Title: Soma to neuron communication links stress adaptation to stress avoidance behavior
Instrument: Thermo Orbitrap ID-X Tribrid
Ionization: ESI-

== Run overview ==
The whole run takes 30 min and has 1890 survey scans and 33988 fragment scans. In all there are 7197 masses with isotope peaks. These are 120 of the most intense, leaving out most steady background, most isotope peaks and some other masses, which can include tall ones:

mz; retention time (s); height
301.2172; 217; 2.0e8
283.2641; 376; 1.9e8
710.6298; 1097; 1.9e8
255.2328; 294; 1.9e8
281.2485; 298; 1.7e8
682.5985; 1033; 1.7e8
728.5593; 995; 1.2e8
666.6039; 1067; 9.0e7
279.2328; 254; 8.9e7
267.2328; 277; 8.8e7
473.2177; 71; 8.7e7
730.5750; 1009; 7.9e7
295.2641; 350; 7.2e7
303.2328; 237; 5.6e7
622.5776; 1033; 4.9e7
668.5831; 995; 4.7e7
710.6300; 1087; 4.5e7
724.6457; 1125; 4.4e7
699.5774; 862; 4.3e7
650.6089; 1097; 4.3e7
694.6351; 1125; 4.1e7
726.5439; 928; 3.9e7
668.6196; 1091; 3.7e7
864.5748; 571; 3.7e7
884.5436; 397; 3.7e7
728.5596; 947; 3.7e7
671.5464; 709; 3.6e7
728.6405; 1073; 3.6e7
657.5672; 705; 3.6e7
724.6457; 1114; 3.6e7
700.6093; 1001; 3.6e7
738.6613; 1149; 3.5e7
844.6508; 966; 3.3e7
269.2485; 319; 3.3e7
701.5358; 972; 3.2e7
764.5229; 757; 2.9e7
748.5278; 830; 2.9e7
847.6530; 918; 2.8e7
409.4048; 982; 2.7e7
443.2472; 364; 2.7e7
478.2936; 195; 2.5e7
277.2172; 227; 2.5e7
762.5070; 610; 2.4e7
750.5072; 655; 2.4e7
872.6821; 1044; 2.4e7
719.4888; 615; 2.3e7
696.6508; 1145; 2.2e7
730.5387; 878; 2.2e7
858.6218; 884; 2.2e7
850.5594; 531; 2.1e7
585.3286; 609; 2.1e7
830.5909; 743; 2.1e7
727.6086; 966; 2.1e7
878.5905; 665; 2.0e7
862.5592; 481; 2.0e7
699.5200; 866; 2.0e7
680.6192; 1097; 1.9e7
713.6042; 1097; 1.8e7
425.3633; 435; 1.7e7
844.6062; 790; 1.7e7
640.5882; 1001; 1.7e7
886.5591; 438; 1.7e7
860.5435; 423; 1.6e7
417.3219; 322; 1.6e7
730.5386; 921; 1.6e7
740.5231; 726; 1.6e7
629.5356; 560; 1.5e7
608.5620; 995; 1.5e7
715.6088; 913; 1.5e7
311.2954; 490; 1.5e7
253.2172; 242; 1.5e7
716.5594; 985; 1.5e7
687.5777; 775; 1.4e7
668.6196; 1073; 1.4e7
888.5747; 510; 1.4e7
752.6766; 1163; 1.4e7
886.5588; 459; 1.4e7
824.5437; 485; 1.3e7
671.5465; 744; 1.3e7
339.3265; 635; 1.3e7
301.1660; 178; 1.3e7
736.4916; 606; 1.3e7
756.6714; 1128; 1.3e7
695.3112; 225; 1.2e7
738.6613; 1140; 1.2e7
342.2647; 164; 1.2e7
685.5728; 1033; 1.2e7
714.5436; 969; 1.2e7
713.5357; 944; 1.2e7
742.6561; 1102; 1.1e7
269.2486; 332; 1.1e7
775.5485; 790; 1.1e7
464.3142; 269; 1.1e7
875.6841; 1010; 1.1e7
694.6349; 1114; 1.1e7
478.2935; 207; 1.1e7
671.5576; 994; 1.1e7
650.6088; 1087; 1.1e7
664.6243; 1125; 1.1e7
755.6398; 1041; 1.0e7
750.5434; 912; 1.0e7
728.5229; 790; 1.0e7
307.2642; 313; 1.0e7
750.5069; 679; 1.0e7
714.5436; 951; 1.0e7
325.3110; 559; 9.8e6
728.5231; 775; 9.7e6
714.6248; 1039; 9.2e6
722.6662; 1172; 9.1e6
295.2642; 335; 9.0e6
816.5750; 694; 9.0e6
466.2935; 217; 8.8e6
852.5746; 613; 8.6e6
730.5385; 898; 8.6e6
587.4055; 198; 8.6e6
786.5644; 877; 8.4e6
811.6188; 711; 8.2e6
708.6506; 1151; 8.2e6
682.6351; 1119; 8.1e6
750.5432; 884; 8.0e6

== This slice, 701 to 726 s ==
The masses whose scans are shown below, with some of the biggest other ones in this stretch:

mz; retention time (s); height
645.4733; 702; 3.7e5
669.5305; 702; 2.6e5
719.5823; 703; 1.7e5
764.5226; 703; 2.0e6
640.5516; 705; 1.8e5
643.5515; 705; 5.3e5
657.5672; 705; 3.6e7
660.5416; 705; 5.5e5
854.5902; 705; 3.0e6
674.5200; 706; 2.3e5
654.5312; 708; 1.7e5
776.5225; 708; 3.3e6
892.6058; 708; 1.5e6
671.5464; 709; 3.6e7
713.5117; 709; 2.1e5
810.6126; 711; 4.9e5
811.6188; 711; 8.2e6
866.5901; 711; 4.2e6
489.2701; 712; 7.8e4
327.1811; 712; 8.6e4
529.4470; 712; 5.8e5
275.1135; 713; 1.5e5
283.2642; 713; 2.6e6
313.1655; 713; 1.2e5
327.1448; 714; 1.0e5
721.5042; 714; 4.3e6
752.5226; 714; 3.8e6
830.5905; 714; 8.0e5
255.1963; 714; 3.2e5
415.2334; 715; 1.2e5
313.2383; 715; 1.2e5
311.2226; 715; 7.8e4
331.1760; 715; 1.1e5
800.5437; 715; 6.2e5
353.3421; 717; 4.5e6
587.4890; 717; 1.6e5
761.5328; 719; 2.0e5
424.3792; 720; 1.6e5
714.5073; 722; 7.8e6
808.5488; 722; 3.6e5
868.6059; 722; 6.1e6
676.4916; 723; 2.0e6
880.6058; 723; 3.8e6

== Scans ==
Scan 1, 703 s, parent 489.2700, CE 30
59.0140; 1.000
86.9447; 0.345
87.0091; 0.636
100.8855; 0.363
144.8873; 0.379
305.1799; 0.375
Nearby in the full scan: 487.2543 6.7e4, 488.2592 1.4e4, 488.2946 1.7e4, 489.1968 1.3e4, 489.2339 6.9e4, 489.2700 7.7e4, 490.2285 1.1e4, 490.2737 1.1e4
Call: The ion is C24H41O10-. This scan alone may not settle the call. The spectrum may be mixed.
Fragment ions: 87.0091: C3H3O3-; 59.0140: C2H3O2-

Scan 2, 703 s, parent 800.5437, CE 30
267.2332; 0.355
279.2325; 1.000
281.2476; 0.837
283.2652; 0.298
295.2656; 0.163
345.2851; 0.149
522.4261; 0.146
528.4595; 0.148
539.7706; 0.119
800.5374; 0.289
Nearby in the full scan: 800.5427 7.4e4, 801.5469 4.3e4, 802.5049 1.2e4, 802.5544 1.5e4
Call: Ion formula probably C43H79NO10P-.
Fragment ions: 800.5374: C43H79NO10P- (precursor); 281.2476: C18H33O2-; 279.2325: C18H31O2-; 267.2332: C17H31O2-

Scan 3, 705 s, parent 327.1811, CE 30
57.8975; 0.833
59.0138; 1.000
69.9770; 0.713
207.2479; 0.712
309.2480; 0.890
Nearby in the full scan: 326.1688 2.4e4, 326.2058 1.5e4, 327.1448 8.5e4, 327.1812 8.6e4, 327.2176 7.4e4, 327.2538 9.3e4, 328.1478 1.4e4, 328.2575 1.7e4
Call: The ion is C17H27O6-. This scan alone may not settle the call. The spectrum may be mixed.

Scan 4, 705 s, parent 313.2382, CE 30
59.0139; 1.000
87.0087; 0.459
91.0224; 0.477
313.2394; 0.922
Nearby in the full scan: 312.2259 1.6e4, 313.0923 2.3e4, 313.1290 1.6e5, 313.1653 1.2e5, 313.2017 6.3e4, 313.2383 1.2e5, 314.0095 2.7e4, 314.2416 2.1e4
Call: Ion formula probably C18H33O4-. The spectrum may be mixed.
Fragment ions: 313.2394: C18H33O4- (precursor); 87.0087: C3H3O3-; 59.0139: C2H3O2-

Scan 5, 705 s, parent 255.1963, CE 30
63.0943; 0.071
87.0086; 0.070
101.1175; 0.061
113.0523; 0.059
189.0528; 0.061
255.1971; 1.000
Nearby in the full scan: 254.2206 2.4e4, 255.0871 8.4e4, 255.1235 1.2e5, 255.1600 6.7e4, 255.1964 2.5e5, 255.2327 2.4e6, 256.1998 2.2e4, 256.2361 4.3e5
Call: Ion formula probably C15H27O3-. The spectrum may be mixed.

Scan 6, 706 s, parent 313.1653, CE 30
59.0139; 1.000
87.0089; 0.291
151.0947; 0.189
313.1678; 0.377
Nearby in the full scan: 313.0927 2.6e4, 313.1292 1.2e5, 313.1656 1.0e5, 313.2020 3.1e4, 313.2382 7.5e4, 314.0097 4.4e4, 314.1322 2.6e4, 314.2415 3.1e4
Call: The ion is C16H25O6-.
Fragment ions: 313.1678: C16H25O6- (precursor); 87.0089: C3H3O3-; 59.0139: C2H3O2-

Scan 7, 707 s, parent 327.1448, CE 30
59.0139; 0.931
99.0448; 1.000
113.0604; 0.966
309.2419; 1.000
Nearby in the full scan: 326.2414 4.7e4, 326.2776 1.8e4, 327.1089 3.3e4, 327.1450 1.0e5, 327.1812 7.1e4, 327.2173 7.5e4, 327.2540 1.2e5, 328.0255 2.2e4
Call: Ion formula probably C16H23O7-. This scan alone may not settle the call. The spectrum may be mixed.
Fragment ions: 113.0604: C6H9O2-; 99.0448: C5H7O2-; 59.0139: C2H3O2-

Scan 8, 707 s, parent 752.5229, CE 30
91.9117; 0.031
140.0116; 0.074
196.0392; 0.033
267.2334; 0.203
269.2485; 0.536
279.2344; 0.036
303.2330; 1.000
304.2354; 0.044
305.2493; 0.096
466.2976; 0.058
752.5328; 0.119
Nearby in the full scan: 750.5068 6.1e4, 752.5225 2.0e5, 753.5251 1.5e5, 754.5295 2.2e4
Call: PE 17:0_20:4, C42H76NO8P, [M-H]-; phosphatidylethanolamine by its class-specific fragments.
Fragment ions: 305.2493: C20H33O2-; 303.2330: C20H31O2-; 269.2485: C17H33O2-; 267.2334: C17H31O2-; 140.0116: C2H7NO4P-

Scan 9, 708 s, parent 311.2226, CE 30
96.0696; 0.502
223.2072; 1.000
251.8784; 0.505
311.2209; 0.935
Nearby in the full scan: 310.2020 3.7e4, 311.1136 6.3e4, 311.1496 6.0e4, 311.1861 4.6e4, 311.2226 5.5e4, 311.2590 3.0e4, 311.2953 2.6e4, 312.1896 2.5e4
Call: Ion formula probably C18H31O4-. The spectrum may be mixed.

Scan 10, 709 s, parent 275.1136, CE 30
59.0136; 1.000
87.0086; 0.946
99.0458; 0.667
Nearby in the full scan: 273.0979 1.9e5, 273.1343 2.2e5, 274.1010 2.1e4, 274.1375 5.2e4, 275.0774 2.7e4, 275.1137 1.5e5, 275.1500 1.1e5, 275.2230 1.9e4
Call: The ion is C12H19O7-.
Fragment ions: 99.0458: C5H7O2- (C7H12O5 lost); 87.0086: C3H3O3- (C9H16O4 lost); 59.0136: C2H3O2-

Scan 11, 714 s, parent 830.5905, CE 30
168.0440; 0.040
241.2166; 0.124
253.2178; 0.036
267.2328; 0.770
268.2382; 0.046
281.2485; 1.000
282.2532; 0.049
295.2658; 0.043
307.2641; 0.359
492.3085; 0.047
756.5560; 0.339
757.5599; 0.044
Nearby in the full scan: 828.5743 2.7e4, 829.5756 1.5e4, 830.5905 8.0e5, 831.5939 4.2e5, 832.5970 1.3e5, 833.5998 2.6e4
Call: Lipid: PC 17:1_18:1 (C43H82NO8P, [M+CH3COO]-).
Fragment ions: 756.5560: C42H79NO8P- (C3H6O2 lost); 492.3085: C24H47NO7P-; 307.2641: C20H35O2-; 281.2485: C18H33O2-; 267.2328: C17H31O2-; 241.2166: C15H29O2-; 168.0440: C4H11NO4P-

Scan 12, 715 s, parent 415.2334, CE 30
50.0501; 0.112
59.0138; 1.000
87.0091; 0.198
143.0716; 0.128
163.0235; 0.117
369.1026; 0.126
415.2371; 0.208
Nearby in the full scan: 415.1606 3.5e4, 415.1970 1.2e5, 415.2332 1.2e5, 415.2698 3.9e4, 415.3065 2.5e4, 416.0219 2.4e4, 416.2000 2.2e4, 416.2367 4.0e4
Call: The ion is C21H35O8-.
Fragment ions: 415.2371: C21H35O8- (precursor); 143.0716: C7H11O3-; 87.0091: C3H3O3-; 59.0138: C2H3O2-

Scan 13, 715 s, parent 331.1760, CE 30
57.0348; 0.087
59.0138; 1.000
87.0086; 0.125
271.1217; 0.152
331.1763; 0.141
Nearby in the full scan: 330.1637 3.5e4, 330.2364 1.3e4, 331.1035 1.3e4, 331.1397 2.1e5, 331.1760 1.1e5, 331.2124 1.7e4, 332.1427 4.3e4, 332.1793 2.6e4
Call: The ion is C16H27O7-.
Fragment ions: 331.1763: C16H27O7- (precursor); 87.0086: C3H3O3-; 59.0138: C2H3O2-; 57.0348: C3H5O-

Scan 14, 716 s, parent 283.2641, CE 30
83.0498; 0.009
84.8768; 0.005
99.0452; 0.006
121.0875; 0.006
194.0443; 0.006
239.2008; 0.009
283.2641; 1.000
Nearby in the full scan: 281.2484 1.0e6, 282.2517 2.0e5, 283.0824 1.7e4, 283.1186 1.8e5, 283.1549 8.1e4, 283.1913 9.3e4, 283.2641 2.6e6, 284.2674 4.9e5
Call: The ion is C18H35O2-. Possibly formed in the source.
Fragment ions: 283.2641: C18H35O2- (precursor); 239.2008: C15H27O2- (C3H8 lost); 99.0452: C5H7O2- (C13H28 lost); 83.0498: C5H7O-

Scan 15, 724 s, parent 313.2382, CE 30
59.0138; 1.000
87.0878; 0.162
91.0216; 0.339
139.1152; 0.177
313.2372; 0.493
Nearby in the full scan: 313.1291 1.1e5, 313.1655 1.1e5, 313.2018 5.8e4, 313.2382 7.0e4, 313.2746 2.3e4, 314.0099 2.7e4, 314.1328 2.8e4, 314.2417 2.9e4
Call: The ion is C18H33O4-.
Fragment ions: 313.2372: C18H33O4- (precursor); 59.0138: C2H3O2-

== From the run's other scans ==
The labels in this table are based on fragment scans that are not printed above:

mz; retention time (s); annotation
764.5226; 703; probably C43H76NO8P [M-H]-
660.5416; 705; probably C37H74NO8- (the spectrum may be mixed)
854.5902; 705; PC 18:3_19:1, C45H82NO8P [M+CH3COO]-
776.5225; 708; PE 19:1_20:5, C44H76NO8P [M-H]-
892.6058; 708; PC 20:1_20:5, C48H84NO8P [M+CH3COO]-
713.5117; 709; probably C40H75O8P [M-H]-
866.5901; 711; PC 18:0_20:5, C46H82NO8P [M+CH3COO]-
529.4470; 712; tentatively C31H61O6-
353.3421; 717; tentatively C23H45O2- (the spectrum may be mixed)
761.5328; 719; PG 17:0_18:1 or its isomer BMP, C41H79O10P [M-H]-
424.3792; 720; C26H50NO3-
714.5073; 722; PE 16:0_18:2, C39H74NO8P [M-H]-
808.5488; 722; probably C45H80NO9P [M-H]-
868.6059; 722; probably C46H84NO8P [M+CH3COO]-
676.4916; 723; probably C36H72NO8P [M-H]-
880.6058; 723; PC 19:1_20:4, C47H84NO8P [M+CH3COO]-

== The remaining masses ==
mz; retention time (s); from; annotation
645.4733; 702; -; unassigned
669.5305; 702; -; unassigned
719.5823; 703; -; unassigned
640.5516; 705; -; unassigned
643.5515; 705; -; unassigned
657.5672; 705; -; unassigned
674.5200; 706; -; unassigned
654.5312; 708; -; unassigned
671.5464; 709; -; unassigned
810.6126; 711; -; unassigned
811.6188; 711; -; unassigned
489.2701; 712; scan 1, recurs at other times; probably C24H41O10- (the spectrum may be mixed) (perhaps background, or a peak's tail)
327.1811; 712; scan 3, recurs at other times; probably C17H27O6- (the spectrum may be mixed) (perhaps background, or a peak's tail)
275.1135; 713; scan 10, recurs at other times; C12H19O7- (perhaps background, or a peak's tail)
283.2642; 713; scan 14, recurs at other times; C18H35O2- (perhaps background, or a peak's tail)
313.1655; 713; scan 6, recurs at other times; C16H25O6- (perhaps background, or a peak's tail)
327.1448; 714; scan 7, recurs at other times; tentatively C16H23O7- (the spectrum may be mixed) (perhaps background, or a peak's tail)
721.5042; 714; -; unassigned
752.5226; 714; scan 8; PE 17:0_20:4, C42H76NO8P [M-H]-
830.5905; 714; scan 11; PC 17:1_18:1, C43H82NO8P [M+CH3COO]-
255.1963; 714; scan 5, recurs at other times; tentatively C15H27O3- (the spectrum may be mixed) (perhaps background, or a peak's tail)
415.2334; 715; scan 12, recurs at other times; C21H35O8- (perhaps background, or a peak's tail)
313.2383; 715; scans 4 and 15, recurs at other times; tentatively C18H33O4- (the spectrum may be mixed) (perhaps background, or a peak's tail)
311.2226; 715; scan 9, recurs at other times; tentatively C18H31O4- (the spectrum may be mixed) (perhaps background, or a peak's tail)
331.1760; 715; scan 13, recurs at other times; C16H27O7- (perhaps background, or a peak's tail)
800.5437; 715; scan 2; tentatively C43H79NO10P-
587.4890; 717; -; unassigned